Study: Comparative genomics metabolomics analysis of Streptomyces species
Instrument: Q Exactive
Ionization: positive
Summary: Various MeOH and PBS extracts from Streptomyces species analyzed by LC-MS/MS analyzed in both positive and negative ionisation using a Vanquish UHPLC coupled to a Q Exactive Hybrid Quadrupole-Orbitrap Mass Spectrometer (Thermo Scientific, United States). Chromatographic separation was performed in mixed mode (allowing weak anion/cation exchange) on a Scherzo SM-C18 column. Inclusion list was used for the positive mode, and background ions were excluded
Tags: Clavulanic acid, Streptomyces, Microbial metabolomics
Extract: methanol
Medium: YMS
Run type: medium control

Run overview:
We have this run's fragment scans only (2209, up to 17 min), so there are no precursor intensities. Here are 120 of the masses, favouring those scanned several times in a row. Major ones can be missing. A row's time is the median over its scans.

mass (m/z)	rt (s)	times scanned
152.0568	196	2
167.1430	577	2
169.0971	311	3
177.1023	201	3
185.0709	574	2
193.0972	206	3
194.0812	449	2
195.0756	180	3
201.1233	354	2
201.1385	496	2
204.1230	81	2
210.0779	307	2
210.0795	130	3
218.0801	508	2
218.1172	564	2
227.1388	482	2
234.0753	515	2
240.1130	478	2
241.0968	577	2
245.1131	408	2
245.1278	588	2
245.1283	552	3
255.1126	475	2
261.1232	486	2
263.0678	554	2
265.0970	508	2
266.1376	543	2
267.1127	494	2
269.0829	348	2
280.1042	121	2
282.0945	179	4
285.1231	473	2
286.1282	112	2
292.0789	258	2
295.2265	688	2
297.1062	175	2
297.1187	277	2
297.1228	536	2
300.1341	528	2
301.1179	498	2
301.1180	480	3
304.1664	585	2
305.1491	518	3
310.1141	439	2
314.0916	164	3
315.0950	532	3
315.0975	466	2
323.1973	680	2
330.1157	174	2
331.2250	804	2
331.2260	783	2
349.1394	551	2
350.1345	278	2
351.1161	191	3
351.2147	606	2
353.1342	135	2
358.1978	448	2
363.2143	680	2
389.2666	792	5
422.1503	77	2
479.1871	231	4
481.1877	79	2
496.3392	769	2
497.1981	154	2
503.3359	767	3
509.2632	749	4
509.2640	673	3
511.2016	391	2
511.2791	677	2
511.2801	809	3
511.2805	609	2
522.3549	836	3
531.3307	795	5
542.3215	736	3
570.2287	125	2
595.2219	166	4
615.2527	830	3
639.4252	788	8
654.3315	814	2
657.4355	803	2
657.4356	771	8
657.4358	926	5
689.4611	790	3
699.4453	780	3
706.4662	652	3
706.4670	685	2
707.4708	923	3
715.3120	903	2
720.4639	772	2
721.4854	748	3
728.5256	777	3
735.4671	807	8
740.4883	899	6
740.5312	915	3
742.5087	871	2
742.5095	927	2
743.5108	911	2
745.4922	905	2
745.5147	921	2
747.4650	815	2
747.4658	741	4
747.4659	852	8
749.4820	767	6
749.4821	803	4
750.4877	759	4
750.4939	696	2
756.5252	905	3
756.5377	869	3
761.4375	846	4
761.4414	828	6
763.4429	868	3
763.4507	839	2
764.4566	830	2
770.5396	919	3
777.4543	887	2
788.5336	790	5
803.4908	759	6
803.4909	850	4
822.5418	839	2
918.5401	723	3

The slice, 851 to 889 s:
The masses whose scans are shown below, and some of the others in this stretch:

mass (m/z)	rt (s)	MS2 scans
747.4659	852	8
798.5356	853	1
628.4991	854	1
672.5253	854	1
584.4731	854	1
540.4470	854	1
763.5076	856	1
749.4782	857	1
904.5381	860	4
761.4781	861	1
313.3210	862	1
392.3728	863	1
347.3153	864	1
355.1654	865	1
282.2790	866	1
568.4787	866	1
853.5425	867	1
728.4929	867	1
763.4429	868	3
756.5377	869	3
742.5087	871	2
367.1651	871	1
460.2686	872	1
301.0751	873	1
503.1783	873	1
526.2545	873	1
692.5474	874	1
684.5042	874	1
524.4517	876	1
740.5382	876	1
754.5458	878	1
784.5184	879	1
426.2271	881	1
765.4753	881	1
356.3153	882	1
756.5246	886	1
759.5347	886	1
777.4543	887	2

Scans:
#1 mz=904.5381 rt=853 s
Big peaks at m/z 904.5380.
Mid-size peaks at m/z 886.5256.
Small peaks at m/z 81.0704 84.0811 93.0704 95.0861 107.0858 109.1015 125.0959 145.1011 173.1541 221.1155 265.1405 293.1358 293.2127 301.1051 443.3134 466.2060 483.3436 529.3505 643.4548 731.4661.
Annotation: Low-mass fragments fit 173.1541 C10H21O2+, 107.0858 C8H11+, 95.0861 C7H11+, 93.0704 C7H9+, 81.0704 C6H9+. No confident formula. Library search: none.

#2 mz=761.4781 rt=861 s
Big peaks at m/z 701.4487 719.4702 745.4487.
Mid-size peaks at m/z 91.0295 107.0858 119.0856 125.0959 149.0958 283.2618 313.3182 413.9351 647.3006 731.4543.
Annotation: Losses from the precursor: C2H2O to 719.4702. Low-mass fragments fit 125.0959 C8H13O+, 119.0856 C9H11+, 107.0858 C8H11+, 91.0295 C5H3N2+. No confident formula. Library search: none.

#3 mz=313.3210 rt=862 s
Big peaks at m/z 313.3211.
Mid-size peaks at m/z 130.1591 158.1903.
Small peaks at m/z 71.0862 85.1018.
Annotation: Tentatively 1-decyl-3-octylurea, CCCCCCCCCCNC(=O)NCCCCCCCC or a related isomer (C19H40N2O, [M+H]+). Estimated probability 0.51. Class: Organic carbonic acids and derivatives.

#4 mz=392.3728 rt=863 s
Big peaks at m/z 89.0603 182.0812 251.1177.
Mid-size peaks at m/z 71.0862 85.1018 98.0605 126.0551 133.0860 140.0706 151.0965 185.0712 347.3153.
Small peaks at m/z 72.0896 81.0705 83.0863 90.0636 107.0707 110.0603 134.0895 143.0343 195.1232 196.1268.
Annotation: Losses from the precursor: C2H7N to 347.3153. Ion C22H50NO4+, likely [M+NH4]+ of C22H46O4; structure open. Estimated probability 0.91. Class: Organooxygen compounds. This scan alone may not settle the call.
Candidates for C22H46O4 [M+NH4]+, with the chance of each: 2-[2-(2-hexadecoxyethoxy)ethoxy]ethanol, CCCCCCCCCCCCCCCCOCCOCCOCCO, p=45% | something else, p=55%

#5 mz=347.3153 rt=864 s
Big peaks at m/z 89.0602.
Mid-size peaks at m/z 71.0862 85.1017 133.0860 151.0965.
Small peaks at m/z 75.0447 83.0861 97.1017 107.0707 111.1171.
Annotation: Ion formula C20H43O4+; adduct and structure open. Estimated probability 1.00. Class: Organooxygen compounds.

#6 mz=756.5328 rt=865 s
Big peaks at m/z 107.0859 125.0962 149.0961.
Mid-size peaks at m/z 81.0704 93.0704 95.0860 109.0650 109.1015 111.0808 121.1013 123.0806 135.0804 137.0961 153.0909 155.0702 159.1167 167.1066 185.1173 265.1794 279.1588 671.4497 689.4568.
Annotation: Low-mass fragments fit 149.0961 C10H13O+, 135.0804 C9H11O+, 125.0962 C8H13O+, 123.0806 C8H11O+, 107.0859 C8H11+. No confident formula. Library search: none.

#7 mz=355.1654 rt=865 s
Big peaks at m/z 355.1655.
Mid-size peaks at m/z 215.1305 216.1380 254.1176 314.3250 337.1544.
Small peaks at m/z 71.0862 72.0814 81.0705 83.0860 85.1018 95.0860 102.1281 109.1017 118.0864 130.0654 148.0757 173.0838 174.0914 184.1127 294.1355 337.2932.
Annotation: Losses from the precursor: H2O to 337.1544. Low-mass fragments fit 130.0654 C9H8N+, 118.0864 C5H12NO2+, 102.1281 C6H16N+, 95.0860 C7H11+, 83.0860 C6H11+. Often a marker: 130.0654 (indole methylene); isomers are possible. No confident formula. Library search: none.

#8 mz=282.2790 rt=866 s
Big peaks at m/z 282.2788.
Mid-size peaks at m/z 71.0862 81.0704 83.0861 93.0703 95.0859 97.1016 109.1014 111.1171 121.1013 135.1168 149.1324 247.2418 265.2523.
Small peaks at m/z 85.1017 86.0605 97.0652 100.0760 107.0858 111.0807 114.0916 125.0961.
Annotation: Losses from the precursor: NH3 to 265.2523, H2O + NH3 to 247.2418. A weak lead: FA 18:1 amide, C18H35NO, [M+H]+. Estimated probability 0.52.

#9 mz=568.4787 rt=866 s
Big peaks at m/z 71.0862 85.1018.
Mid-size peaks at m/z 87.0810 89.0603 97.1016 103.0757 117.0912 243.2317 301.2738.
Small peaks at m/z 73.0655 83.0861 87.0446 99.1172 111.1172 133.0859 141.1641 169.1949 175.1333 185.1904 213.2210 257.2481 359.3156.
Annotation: Tentatively CCCCCCCCCCCCOCC(C)OCC(C)OCC(C)OCC(C)OCCOCCOCCO or a related isomer (C30H62O8, [M+NH4]+). Estimated probability 0.51. Class: Organooxygen compounds.

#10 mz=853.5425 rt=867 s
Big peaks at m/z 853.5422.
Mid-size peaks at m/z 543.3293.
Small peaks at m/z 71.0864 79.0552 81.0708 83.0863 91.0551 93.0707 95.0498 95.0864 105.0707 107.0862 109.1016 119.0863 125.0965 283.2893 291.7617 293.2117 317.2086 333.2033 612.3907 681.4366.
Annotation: Low-mass fragments fit 125.0965 C8H13O+, 109.1016 C8H13+. No confident formula. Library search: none.

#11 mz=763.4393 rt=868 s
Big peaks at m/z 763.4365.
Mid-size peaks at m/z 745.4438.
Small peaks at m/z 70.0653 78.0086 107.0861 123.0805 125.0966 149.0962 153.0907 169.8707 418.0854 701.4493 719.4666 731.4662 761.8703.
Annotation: Low-mass fragments fit 149.0962 C10H13O+, 125.0966 C8H13O+, 123.0805 C8H11O+, 107.0861 C8H11+, 70.0653 C4H8N+. Often a marker: 70.0653 (proline immonium); isomers are possible. No confident formula. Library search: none.

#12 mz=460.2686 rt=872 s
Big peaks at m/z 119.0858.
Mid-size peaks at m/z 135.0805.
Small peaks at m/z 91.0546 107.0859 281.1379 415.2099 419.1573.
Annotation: Low-mass fragments fit 135.0805 C9H11O+, 119.0858 C9H11+, 107.0859 C8H11+. Ranked ion formulas (unconfirmed): C26H38NO6+ 0.60. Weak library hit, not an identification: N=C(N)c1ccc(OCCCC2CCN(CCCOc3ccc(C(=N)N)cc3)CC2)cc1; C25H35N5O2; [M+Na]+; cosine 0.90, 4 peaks.

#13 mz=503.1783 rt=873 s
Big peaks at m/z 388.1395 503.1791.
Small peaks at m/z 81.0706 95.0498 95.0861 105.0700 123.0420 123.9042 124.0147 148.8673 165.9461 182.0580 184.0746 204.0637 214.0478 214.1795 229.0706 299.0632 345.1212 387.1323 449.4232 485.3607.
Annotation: Best ion formula, uncertain: C26H28N2NaO7+. Another ion of the same compound would help confirm this. Estimated probability 0.73.

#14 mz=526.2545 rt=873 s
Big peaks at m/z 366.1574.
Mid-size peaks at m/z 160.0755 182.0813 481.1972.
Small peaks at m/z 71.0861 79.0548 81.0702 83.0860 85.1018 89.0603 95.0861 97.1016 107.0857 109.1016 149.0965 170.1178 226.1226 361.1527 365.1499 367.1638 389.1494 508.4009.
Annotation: Losses from the precursor: C2H7N to 481.1972. Low-mass fragments fit 170.1178 C9H16NO2+, 160.0755 C10H10NO+, 89.0603 C4H9O2+, 85.1018 C6H13+. Ranked ion formulas (unconfirmed): C28H36N3O7+ 0.41. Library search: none.

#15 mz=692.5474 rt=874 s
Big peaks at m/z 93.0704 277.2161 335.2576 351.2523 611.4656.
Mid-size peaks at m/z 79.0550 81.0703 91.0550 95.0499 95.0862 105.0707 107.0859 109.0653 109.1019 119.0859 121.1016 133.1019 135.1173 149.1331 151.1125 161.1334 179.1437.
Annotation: Low-mass fragments fit 149.1331 C11H17+, 121.1016 C9H13+, 107.0859 C8H11+, 93.0704 C7H9+, 81.0703 C6H9+. No confident formula. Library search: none.

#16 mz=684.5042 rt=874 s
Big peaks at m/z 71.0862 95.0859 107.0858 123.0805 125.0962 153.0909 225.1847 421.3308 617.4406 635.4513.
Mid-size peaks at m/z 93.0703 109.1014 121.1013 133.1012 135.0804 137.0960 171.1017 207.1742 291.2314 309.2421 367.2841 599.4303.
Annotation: Ion C38H70NO9+, likely [M+NH4]+ of C38H66O9; structure open. Estimated probability 0.97.

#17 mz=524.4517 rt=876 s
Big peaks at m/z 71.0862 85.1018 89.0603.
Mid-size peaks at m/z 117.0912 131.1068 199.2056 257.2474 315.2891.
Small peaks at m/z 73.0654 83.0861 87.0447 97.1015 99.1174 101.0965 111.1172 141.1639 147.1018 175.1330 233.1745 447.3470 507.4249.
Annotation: Tentatively CCCCCCCCCCCCOCC(C)OCC(C)OCC(C)OCC(C)OCCOCCO or a related isomer (C28H58O7, [M+NH4]+). Estimated probability 0.51. Class: Organooxygen compounds.

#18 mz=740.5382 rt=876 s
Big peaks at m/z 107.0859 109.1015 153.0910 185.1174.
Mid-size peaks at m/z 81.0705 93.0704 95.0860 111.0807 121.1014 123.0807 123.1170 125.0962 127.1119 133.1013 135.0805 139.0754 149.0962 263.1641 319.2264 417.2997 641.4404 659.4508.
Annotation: Low-mass fragments fit 125.0962 C8H13O+, 123.1170 C9H15+, 123.0807 C8H11O+, 109.1015 C8H13+, 107.0859 C8H11+. No confident formula. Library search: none.

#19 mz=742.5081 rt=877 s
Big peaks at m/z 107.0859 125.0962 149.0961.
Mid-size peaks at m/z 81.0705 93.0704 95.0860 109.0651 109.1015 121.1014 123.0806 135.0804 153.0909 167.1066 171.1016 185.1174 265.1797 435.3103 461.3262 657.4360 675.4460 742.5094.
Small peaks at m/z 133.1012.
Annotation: Tentatively Nigericin, COC1CC(CC2CCC(C)C(C(C)C(=O)O)O2)OC2(OC(C)(C3CCC(C)(C4OC(C5OC(O)(CO)C(C)CC5C)CC4C)O3)CC2C)C1C (C40H68O11, [M+NH4]+). Estimated probability 0.53.
Candidates for C40H68O11 [M+NH4]+, with the chance of each: Nigericin, COC1CC(CC2CCC(C)C(C(C)C(=O)O)O2)OC2(OC(C)(C3CCC(C)(C4OC(C5OC(O)(CO)C(C)CC5C)CC4C)O3)CC2C)C1C, p=53% | Abierixin, COC1CC(CC(O)CCC(C)C=C(C)C(=O)O)OC2(OC(C)(C3CCC(C)(C4OC(C5OC(O)(CO)C(C)CC5C)CC4C)O3)CC2C)C1C, p=12% | CC1CC(C)C(O)(CO)OC1C1CC(C)C(C2(C)CCC(C3(C)CC(C)C4(OC(CC5CCC(C)C(C(C)C(=O)O)O5)CC(CO)C4C)O3)O2)O1, p=4% | something else, p=31%

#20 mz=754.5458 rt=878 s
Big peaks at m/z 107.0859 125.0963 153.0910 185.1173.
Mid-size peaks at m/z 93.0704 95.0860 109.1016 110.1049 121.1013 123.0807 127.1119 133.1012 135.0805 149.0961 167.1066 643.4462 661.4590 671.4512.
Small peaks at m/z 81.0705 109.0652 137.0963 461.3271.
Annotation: Ion C42H76NO10+, likely [M+NH4]+ of C42H72O10; structure open. Estimated probability 0.92.

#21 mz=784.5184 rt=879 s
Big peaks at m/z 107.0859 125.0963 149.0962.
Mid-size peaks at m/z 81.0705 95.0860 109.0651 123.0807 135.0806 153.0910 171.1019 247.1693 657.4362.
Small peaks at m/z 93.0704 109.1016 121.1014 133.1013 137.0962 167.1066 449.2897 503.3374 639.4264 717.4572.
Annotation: Tentatively COC1CC(CC2CCC(C)C(C(C)C(=O)O)O2)OC2(OC(C)(C3CCC(C)(C4OC(C5OC(O)(COC(C)=O)C(C)CC5C)CC4C)O3)CC2C)C1C or a related isomer (C42H70O12, [M+NH4]+). Estimated probability 0.52.
Candidates for C42H70O12 [M+NH4]+, with the chance of each: COC1CC(CC2CCC(C)C(C(C)C(=O)O)O2)OC2(OC(C)(C3CCC(C)(C4OC(C5OC(O)(COC(C)=O)C(C)CC5C)CC4C)O3)CC2C)C1C, p=39% | something else, p=61%

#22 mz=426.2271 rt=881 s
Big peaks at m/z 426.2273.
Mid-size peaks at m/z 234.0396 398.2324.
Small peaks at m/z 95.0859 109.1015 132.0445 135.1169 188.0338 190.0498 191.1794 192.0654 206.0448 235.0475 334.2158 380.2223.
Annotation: Losses from the precursor: CO to 398.2324. Best ion formula, uncertain: C25H32NO5+. Estimated probability 0.87.

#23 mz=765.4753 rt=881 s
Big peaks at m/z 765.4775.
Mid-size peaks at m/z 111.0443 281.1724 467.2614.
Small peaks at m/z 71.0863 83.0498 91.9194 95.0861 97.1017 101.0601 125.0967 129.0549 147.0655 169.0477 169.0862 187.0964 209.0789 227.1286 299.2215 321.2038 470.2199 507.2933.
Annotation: Ion C40H70NaO12+, likely [M+Na]+ of C40H70O12; structure open. Estimated probability 0.82.

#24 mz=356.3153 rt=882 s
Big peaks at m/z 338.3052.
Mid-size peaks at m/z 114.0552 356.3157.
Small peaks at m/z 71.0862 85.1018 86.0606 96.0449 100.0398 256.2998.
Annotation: Losses from the precursor: H2O to 338.3052. Tentatively 4-[hexadecyl(methyl)amino]-4-oxobutanoic acid, CCCCCCCCCCCCCCCCN(C)C(=O)CCC(=O)O or a related isomer (C21H41NO3, [M+H]+). Estimated probability 0.68. Class: Fatty Acyls.

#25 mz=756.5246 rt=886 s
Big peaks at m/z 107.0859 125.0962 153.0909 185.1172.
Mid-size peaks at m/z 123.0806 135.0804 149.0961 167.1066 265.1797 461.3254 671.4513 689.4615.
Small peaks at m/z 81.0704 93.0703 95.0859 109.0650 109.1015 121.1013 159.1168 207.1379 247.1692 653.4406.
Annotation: Ion C41H74NO11+, likely [M+NH4]+ of C41H70O11; structure open. Estimated probability 1.00.
Candidates for C41H70O11 [M+NH4]+, with the chance of each: COC1CC(CC2CCC(C)C(C(C)C(=O)O)O2)OC2(OC(C)(C3CCC(C)(C4OC(C5OC(CO)(OC)C(C)CC5C)CC4C)O3)CC2C)C1C, p=8% | COCC1(O)OC(C2CC(C)C(C3(C)CCC(C4(C)CC(C)C5(OC(CC6CCC(C)C(C(C)C(=O)O)O6)CC(OC)C5C)O4)O3)O2)C(C)CC1C, p=4% | COC(=O)C(C)C1OC(CC2CC(OC)C(C)C3(O2)OC(C)(C2CCC(C)(C4OC(C5OC(O)(CO)C(C)CC5C)CC4C)O2)CC3C)CCC1C (in silico), p=4% | COC1CC(CC(O)CCC(C)C=C(C)C(=O)O)OC2(OC(C)(C3CCC(C)(C4OC(C5OC(OC)(OC)C(C)CC5C)CC4C)O3)CC2C)C1C, p=4% | something else, p=80%

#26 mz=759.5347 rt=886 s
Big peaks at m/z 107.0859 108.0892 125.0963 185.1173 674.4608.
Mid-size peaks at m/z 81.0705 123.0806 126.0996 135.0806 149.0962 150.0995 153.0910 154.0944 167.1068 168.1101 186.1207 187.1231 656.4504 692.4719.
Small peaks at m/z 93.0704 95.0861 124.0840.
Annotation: Low-mass fragments fit 149.0962 C10H13O+, 135.0806 C9H11O+, 125.0963 C8H13O+, 123.0806 C8H11O+, 107.0859 C8H11+. No confident formula. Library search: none.

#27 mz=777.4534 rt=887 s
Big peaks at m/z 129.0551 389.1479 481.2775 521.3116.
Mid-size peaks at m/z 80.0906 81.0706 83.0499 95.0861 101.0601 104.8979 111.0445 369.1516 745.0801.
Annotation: Comes out with scan 25, and the two masses fit one molecule, C41H70O11, as [M+NH4]+ there and [M+K]+ here. That would make the ion C41H70KO11+.

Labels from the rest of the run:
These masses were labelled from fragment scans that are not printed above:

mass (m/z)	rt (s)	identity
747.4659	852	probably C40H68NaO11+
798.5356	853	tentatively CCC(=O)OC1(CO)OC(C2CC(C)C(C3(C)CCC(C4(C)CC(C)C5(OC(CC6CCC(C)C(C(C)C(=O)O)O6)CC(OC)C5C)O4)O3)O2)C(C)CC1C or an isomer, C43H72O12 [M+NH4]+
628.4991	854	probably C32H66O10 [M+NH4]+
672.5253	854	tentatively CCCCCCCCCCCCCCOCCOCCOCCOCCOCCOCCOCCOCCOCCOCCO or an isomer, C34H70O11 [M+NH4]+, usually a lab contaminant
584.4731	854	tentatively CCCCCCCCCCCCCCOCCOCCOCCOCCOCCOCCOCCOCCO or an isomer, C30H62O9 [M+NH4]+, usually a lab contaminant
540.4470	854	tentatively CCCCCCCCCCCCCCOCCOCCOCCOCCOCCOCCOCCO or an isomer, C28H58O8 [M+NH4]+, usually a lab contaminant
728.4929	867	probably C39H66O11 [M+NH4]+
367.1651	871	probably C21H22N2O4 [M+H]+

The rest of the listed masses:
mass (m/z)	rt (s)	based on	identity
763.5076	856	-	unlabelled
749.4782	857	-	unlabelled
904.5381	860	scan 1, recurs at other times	unlabelled (perhaps background, or a peak's tail)
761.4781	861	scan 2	unlabelled
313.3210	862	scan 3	tentatively 1-decyl-3-octylurea or an isomer, C19H40N2O [M+H]+, usually a lab contaminant
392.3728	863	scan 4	probably C22H46O4 [M+NH4]+
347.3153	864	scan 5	C20H43O4+
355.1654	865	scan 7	unlabelled
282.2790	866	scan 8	tentatively FA 18:1 amide, C18H35NO [M+H]+, usually a lab contaminant
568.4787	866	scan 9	tentatively CCCCCCCCCCCCOCC(C)OCC(C)OCC(C)OCC(C)OCCOCCOCCO or an isomer, C30H62O8 [M+NH4]+, usually a lab contaminant
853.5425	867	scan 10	unlabelled
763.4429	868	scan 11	unlabelled
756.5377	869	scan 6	unlabelled
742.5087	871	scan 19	tentatively Nigericin, C40H68O11 [M+NH4]+
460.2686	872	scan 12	unlabelled
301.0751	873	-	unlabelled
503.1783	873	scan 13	tentatively C26H28N2NaO7+
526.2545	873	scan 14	unlabelled
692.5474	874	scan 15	unlabelled
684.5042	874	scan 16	probably C38H66O9 [M+NH4]+
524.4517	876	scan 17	tentatively CCCCCCCCCCCCOCC(C)OCC(C)OCC(C)OCC(C)OCCOCCO or an isomer, C28H58O7 [M+NH4]+, usually a lab contaminant
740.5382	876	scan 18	unlabelled
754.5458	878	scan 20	probably C42H72O10 [M+NH4]+
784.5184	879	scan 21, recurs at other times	tentatively COC1CC(CC2CCC(C)C(C(C)C(=O)O)O2)OC2(OC(C)(C3CCC(C)(C4OC(C5OC(O)(COC(C)=O)C(C)CC5C)CC4C)O3)CC2C)C1C or an isomer, C42H70O12 [M+NH4]+ (perhaps background, or a peak's tail)
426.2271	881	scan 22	tentatively C25H32NO5+
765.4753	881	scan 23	probably C40H70O12 [M+Na]+
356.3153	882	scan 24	tentatively 4-[hexadecyl(methyl)amino]-4-oxobutanoic acid or an isomer, C21H41NO3 [M+H]+
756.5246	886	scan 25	probably C41H70O11 [M+NH4]+
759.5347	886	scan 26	unlabelled
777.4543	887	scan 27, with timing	probably [M+K]+ of the molecule that gives 756.5246 (C41H70O11)

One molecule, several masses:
- At 886 s, 2 masses probably come from one molecule, C41H70O11: 756.5246 [M+NH4]+ and 777.4543 [M+K]+.